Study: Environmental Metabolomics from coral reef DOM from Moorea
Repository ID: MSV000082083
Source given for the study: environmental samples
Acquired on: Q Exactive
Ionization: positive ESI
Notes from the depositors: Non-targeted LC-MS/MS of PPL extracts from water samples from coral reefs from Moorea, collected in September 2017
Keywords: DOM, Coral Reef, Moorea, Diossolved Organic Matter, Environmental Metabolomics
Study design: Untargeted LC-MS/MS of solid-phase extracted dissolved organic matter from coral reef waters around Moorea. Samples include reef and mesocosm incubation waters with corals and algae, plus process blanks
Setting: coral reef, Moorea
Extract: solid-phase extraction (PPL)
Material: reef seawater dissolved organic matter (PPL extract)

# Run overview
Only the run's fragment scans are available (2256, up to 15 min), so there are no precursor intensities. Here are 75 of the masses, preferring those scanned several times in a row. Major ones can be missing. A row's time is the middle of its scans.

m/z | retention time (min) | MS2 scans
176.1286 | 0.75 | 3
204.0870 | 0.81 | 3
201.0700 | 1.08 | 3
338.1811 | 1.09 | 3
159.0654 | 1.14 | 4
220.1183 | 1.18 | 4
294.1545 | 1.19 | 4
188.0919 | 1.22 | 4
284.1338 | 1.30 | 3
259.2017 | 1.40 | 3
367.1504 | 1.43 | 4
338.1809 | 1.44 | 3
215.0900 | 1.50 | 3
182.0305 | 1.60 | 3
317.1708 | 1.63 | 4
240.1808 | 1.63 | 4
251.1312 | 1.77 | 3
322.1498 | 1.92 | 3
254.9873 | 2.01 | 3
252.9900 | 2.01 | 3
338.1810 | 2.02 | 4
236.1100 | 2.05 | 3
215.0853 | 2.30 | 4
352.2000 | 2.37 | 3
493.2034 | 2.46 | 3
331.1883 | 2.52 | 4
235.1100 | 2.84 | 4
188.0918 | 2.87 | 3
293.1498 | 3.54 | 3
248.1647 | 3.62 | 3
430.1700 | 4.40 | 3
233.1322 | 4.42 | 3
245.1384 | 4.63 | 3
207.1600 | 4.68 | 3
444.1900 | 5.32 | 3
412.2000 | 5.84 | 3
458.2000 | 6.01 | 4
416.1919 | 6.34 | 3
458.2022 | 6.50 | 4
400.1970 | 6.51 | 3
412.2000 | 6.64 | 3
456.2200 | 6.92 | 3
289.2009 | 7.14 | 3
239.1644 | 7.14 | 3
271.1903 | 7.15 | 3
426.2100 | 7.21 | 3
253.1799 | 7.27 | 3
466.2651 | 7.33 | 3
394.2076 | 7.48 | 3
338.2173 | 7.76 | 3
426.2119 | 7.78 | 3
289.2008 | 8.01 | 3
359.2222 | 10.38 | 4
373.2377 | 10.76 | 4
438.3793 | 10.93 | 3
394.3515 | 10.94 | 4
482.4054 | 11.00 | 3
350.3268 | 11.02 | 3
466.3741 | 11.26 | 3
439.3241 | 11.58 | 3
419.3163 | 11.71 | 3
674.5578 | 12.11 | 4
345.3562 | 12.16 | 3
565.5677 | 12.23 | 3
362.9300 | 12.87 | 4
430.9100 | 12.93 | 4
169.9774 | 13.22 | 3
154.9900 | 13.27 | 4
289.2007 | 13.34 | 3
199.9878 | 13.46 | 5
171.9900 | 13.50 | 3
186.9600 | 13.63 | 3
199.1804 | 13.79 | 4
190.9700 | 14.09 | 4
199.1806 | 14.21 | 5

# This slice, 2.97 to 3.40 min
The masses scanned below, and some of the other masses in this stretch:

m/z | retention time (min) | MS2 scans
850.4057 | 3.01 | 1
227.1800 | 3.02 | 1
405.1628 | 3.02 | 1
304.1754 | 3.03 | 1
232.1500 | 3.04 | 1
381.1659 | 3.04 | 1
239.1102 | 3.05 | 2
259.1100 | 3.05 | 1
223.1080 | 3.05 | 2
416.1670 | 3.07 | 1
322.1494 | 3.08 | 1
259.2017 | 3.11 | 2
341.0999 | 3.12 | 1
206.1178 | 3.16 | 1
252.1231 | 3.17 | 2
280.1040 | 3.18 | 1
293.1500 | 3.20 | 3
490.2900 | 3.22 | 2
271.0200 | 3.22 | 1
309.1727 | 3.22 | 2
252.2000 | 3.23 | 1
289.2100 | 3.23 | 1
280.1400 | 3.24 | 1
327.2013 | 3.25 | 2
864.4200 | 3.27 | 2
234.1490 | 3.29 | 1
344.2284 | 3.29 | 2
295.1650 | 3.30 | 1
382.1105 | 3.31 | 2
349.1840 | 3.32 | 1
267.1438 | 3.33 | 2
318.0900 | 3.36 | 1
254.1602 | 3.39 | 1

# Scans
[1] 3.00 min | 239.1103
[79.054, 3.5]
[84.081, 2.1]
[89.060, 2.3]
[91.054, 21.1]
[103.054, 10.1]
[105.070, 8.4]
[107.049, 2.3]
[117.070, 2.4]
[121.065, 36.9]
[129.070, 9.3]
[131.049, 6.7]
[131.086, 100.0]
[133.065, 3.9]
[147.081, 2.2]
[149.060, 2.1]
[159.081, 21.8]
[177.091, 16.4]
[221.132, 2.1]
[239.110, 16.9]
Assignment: Ion formula C13H19O2S+; adduct and structure open.
Peak assignments: 239.110 precursor | 177.091 C11H13O2+ loss of C2H6S | 159.081 C11H11O+ | 131.086 C10H11+ | 131.049 C9H7O+ | 129.070 C10H9+ | 121.065 C8H9O+ | 105.070 C8H9+ | 103.054 C8H7+ | 91.054 C7H7+

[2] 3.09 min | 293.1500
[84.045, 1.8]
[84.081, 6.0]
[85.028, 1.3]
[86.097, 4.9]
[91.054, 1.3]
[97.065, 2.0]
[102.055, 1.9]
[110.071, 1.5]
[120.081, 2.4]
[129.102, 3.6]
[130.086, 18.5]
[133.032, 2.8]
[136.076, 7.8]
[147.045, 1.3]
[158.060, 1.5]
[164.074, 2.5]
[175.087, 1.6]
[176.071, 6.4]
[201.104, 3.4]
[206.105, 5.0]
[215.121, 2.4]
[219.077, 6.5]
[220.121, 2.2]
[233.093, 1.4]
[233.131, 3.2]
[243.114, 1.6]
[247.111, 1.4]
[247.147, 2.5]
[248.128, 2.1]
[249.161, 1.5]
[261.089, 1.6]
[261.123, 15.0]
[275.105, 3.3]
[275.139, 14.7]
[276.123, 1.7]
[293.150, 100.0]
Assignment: Likely formula C15H20N2O4 ([M+H]+, ion C15H21N2O4+).
Peak assignments: 293.150 precursor | 276.123 C15H18NO4+ loss of NH3 | 275.139 C15H19N2O3+ loss of H2O | 261.123 C14H17N2O3+ loss of CH4O | 249.161 C14H21N2O2+ loss of CO2 | 248.128 C14H18NO3+ loss of CH3NO | 243.114 C14H15N2O2+ | 220.121 C12H16N2O2+• | 219.077 C11H11N2O3+ loss of C4H10O | 206.105 C11H14N2O2+• | 176.071 C10H10NO2+ | 175.087 C10H11N2O+ | 158.060 C10H8NO+ | 136.076 C8H10NO+ | 130.086 C6H12NO2+ | 129.102 C6H13N2O+ | 120.081 C8H10N+ | 102.055 C4H8NO2+ | 97.065 C6H9O+ | 91.054 C7H7+ | 86.097 C5H12N+ | 85.028 C4H5O2+ | 84.081 C5H10N+ | 84.045 C4H6NO+

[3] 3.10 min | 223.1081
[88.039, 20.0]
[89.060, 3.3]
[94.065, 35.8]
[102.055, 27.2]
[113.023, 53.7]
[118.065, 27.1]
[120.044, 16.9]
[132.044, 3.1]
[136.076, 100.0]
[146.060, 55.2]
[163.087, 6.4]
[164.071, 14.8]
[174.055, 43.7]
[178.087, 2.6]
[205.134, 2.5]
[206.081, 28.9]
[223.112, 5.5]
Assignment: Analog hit: Formylkynurenine | NC(CC(=O)c1ccccc1NC=O)C(=O)O | [M+H]+ | delta -13.9793 | +H2 -O. Likely C11H14N2O3, observed as [M+H]+. Treat the relationship as a lead only.
Peak assignments: 206.081 C11H12NO3+ loss of NH3 | 178.087 C10H12NO2+ loss of CH3NO | 174.055 C10H8NO2+ | 164.071 C9H10NO2+ loss of C2H5NO | 163.087 C9H11N2O+ loss of C2H4O2 | 146.060 C9H8NO+ loss of C2H7NO2 | 136.076 C8H10NO+ loss of C3H5NO2 | 132.044 C8H6NO+ loss of C3H9NO2 | 120.044 C7H6NO+ | 118.065 C8H8N+ | 94.065 C6H8N+

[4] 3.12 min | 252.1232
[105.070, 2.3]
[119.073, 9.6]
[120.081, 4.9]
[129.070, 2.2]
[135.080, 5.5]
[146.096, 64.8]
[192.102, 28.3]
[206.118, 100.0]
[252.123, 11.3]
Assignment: Likely formula C13H17NO4 ([M+H]+, ion C13H18NO4+). Likely class: Carboxylic acids and derivatives.
Chance of each structure for C13H17NO4 [M+H]+: COC(=O)C(C)NC(Cc1ccccc1)C(=O)O (in silico), p=0.10 | 1-methyl hydrogen 3-phenyl-2(s),2'(s)-iminodipropionate, COC(=O)C(Cc1ccccc1)NC(C)C(=O)O, p=0.08 | CC(CC(=O)O)NC(Cc1ccccc1)C(=O)O (in silico), p=0.04 | other, p=0.78
Peak assignments: 252.123 precursor | 206.118 C12H16NO2+ loss of CH2O2 | 192.102 C11H14NO2+ loss of C2H4O2 | 146.096 C10H12N+ | 135.080 C9H11O+ | 120.081 C8H10N+

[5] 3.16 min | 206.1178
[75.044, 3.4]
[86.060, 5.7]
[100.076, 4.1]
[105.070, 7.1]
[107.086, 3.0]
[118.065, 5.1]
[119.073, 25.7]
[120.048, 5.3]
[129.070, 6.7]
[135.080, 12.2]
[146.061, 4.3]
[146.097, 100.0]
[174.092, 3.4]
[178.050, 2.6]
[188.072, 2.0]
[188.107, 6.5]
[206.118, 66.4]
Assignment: Ion formula C12H16NO2+; adduct and structure open. May be an in-source fragment.
Peak assignments: 206.118 precursor | 188.107 C12H14NO+ loss of H2O | 146.097 C10H12N+ loss of C2H4O2 | 146.061 C9H8NO+ loss of C3H8O | 135.080 C9H11O+ loss of C3H5NO | 129.070 C10H9+ loss of C2H7NO2 | 119.073 C8H9N+• | 118.065 C8H8N+ loss of C4H8O2 | 105.070 C8H9+ | 100.076 C5H10NO+ | 86.060 C4H8NO+

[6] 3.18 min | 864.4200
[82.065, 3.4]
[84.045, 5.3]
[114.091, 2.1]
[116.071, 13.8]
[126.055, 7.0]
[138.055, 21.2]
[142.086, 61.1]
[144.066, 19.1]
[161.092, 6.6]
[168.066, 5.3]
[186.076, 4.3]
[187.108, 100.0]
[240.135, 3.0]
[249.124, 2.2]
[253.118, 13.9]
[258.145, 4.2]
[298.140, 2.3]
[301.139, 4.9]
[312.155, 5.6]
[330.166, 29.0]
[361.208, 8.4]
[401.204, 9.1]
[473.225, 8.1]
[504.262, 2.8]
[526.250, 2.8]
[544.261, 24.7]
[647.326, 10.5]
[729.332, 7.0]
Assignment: Likely formula C36H61N7O17 ([M+H]+, ion C36H62N7O17+). Likely class: Carboxylic acids and derivatives.
Peak assignments: 361.208 C15H29N4O6+ | 312.155 C14H22N3O5+ | 301.139 C13H21N2O6+ | 258.145 C11H20N3O4+ | 253.118 C12H17N2O4+ | 187.108 C8H15N2O3+ | 186.076 C8H12NO4+ | 168.066 C8H10NO3+ | 161.092 C6H13N2O3+ | 144.066 C6H10NO3+ | 142.086 C7H12NO2+ | 138.055 C7H8NO2+ | 126.055 C6H8NO2+ | 116.071 C5H10NO2+ | 84.045 C4H6NO+

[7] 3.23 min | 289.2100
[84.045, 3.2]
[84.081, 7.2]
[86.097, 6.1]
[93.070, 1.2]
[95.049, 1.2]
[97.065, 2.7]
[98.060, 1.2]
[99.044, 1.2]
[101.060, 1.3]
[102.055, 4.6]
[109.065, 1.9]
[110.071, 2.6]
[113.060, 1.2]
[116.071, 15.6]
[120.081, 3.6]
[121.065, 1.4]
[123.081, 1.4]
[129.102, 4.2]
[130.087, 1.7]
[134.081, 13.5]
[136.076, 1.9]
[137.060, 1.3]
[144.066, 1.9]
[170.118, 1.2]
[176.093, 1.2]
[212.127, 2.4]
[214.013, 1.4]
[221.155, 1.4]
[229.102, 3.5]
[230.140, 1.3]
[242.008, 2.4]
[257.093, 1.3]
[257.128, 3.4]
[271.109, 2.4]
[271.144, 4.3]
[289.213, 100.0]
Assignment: Low-mass fragments fit 110.071 C5H8N3+, 86.097 C5H12N+, 84.081 C5H10N+, 84.045 C4H6NO+. Possible markers: 110.071 (histidine immonium), 86.097 (leucine or isoleucine immonium), 84.081 (lysine or pipecolate immonium). No formula scored well. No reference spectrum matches.

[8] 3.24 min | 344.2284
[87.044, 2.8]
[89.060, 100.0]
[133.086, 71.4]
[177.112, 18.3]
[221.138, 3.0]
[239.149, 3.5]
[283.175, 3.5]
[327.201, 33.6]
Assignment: Best structure, with high confidence: heptaethylene glycol, OCCOCCOCCOCCOCCOCCOCCO (C14H30O8, [M+NH4]+). Likely class: Organooxygen compounds.
Chance of each structure for C14H30O8 [M+NH4]+: heptaethylene glycol, OCCOCCOCCOCCOCCOCCOCCO, p=0.96 | other, p=0.04
Peak assignments: 327.201 C14H31O8+ loss of NH3 | 177.112 C8H17O4+ (piece *CCOCCOCCOCCO) | 133.086 C6H13O3+ (piece *CCOCCOCCO) | 89.060 C4H9O2+ (piece *CCOCCO)

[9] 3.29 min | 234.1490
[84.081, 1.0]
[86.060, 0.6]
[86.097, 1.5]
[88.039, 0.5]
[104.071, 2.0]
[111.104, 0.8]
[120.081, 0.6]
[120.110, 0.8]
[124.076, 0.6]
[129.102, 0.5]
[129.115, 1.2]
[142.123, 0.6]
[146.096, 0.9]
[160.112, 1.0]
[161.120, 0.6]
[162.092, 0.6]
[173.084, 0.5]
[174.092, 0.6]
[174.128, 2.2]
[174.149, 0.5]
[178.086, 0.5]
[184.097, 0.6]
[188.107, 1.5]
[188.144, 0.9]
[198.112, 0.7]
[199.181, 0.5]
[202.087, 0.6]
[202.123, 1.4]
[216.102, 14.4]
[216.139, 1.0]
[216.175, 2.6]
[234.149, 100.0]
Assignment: Ion formula C14H20NO2+; adduct and structure open.

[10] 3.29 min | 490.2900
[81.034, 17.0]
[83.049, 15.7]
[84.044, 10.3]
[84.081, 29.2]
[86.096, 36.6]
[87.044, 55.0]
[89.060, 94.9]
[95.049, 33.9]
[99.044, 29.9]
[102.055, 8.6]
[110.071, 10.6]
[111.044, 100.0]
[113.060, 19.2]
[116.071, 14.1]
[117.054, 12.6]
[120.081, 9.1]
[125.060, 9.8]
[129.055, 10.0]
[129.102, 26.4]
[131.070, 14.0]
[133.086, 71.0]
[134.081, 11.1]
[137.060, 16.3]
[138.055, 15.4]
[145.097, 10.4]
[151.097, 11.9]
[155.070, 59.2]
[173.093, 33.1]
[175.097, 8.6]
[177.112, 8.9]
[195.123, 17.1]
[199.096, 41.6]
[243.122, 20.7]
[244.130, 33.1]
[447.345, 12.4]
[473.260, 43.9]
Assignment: Low-mass fragments fit 155.070 C8H11O3+, 151.097 C6H15O4+, 145.097 C6H13N2O2+, 138.055 C7H8NO2+, 134.081 C5H12NO3+, 133.086 C6H13O3+, 131.070 C6H11O3+, 129.102 C6H13N2O+, 129.055 C6H9O3+, 125.060 C7H9O2+, 120.081 C8H10N+, 117.054 C5H9O3+, 116.071 C5H10NO2+, 113.060 C6H9O2+, 111.044 C6H7O2+, 110.071 C5H8N3+, 102.055 C4H8NO2+, 99.044 C5H7O2+, 95.049 C6H7O+, 89.060 C4H9O2+, 87.044 C4H7O2+, 86.096 C5H12N+, 84.081 C5H10N+, 84.044 C4H6NO+, 83.049 C5H7O+, 81.034 C5H5O+. Possible markers: 133.086 (polyethylene glycol unit), 89.060 (polyethylene glycol unit), 86.096 (leucine or isoleucine immonium). Candidate ion formulas, none certain: C26H40N3O6+, score 0.36. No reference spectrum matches.

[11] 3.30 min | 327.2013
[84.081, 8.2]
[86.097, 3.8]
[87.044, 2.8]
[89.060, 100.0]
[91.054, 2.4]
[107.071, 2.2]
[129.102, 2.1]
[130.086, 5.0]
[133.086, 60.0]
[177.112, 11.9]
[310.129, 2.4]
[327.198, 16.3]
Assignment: Comes out with scan 8, and the two masses fit one molecule, C14H30O8, as [M+NH4]+ there and [M+H]+ here. Best structure, with high confidence: heptaethylene glycol, OCCOCCOCCOCCOCCOCCOCCO (C14H30O8, [M+H]+). Likely class: Organooxygen compounds.
Chance of each structure for C14H30O8 [M+H]+: heptaethylene glycol, OCCOCCOCCOCCOCCOCCOCCO, p=0.96 | other, p=0.04
Peak assignments: 327.198 precursor | 177.112 C8H17O4+ (piece *CCOCCOCCOCCO) | 133.086 C6H13O3+ (piece *CCOCCOCCO) | 89.060 C4H9O2+ (piece *CCOCCO)

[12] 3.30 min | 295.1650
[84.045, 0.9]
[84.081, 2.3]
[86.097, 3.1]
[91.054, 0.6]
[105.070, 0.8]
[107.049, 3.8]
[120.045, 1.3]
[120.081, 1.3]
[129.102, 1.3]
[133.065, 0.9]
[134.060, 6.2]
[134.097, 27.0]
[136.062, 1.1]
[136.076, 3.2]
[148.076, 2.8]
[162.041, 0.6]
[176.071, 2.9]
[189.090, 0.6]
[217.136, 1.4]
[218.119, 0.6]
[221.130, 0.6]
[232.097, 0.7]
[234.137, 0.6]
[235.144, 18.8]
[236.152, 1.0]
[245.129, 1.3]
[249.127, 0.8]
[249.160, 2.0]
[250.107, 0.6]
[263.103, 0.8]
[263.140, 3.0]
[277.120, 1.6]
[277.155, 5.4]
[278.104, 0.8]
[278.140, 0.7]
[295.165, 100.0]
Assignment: Likely formula C15H22N2O4 ([M+H]+, ion C15H23N2O4+).
Peak assignments: 295.165 precursor | 277.155 C15H21N2O3+ loss of H2O | 249.160 C14H21N2O2+ loss of CH2O2 | 245.129 C14H17N2O2+ | 235.144 C13H19N2O2+ loss of C2H4O2 | 176.071 C10H10NO2+ | 148.076 C9H10NO+ | 136.076 C8H10NO+ | 134.097 C9H12N+ | 134.060 C8H8NO+ | 129.102 C6H13N2O+ | 120.081 C8H10N+ | 120.045 C7H6NO+ | 107.049 C7H7O+ | 86.097 C5H12N+ | 84.081 C5H10N+

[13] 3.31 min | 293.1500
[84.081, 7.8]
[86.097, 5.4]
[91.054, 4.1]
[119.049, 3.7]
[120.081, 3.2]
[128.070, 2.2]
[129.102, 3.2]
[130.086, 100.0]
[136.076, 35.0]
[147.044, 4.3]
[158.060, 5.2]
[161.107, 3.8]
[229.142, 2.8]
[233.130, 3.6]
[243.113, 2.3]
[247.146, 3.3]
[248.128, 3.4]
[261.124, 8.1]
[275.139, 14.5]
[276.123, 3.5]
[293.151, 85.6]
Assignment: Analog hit: tyrosyl-proline | NC(Cc1ccc(O)cc1)C(=O)N1CCCC1C(=O)O | [M+H]+ | delta +14.0157 | +CH2. Formula C15H20N2O4, [M+H]+. The formula is firmer than the structure.
Peak assignments: 293.151 precursor | 276.123 C15H18NO4+ loss of NH3 | 248.128 C14H18NO3+ loss of CH3NO | 147.044 C9H7O2+ | 136.076 C8H10NO+ | 130.086 C6H12NO2+ | 128.070 C6H10NO2+ | 120.081 C8H10N+ | 119.049 C8H7O+ | 91.054 C7H7+ | 86.097 C5H12N+ | 84.081 C5H10N+

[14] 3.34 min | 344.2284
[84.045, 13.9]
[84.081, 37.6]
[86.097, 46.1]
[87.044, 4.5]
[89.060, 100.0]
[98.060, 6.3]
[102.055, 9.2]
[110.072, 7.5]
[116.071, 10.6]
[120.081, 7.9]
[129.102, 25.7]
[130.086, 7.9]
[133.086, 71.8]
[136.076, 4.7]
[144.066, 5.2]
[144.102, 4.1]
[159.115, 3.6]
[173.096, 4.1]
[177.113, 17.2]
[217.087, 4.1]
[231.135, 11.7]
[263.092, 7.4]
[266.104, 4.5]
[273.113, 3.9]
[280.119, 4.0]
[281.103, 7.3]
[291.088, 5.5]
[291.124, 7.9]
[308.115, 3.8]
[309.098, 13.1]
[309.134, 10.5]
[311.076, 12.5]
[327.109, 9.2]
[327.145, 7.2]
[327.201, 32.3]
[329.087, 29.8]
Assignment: Tentative composition C14H34NO8+.
Peak assignments: 327.201 C14H31O8+ loss of NH3 | 177.113 C8H17O4+ | 173.096 C12H13O+ | 133.086 C6H13O3+ | 89.060 C4H9O2+ | 87.044 C4H7O2+

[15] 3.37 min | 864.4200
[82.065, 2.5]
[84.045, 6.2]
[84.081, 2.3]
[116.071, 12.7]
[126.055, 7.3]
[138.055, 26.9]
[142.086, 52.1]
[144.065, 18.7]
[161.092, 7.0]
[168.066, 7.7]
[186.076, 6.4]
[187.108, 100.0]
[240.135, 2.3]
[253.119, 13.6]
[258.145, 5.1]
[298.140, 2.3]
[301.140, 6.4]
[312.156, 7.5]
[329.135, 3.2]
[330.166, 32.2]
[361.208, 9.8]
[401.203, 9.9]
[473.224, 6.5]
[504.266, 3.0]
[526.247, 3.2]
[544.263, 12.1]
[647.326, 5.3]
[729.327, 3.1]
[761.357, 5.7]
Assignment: Likely formula C36H61N7O17 ([M+H]+, ion C36H62N7O17+).
Peak assignments: 761.357 C32H53N6O15+ | 361.208 C15H29N4O6+ | 258.145 C11H20N3O4+ | 253.119 C12H17N2O4+ | 187.108 C8H15N2O3+ | 186.076 C8H12NO4+ | 168.066 C8H10NO3+ | 161.092 C6H13N2O3+ | 144.065 C6H10NO3+ | 142.086 C7H12NO2+ | 138.055 C7H8NO2+ | 126.055 C6H8NO2+ | 116.071 C5H10NO2+ | 84.045 C4H6NO+

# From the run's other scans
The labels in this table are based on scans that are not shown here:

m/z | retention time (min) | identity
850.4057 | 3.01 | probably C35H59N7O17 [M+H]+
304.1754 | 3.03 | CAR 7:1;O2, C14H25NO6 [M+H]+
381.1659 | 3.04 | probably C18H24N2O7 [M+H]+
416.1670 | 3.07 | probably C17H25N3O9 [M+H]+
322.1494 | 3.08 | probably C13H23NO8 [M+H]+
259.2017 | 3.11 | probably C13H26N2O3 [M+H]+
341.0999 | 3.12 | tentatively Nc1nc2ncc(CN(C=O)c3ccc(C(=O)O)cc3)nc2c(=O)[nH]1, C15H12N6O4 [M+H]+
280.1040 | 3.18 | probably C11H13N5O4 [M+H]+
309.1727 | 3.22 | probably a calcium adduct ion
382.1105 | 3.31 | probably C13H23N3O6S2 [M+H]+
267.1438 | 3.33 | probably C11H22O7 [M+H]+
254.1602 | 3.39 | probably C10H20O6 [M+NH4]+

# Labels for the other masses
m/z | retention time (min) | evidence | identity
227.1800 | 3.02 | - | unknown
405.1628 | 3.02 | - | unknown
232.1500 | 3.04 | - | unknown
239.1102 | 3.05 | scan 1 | C13H19O2S+
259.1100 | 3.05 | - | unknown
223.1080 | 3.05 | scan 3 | probably C11H14N2O3 [M+H]+
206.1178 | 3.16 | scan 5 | C12H16NO2+
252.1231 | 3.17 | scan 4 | probably C13H17NO4 [M+H]+
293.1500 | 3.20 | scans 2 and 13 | probably C15H20N2O4 [M+H]+
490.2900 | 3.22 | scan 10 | unknown
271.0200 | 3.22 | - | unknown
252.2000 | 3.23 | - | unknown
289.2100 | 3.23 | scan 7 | unknown
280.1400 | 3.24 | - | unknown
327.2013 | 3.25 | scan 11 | heptaethylene glycol, C14H30O8 [M+H]+, usually a lab contaminant
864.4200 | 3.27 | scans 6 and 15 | probably C36H61N7O17 [M+H]+
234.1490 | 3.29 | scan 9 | probably C14H20NO2+
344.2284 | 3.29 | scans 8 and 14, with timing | probably [M+NH4]+ of the molecule that gives 327.2013 (heptaethylene glycol), usually a lab contaminant
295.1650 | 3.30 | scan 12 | probably C15H22N2O4 [M+H]+
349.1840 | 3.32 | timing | probably [M+Na]+ of the molecule that gives 327.2013 (heptaethylene glycol), usually a lab contaminant
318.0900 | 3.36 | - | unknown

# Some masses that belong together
- At 3.25 min, 3 masses probably come from one molecule, heptaethylene glycol (C14H30O8), usually a lab contaminant: 327.2013 [M+H]+, 349.1840 [M+Na]+ and 344.2284 [M+NH4]+.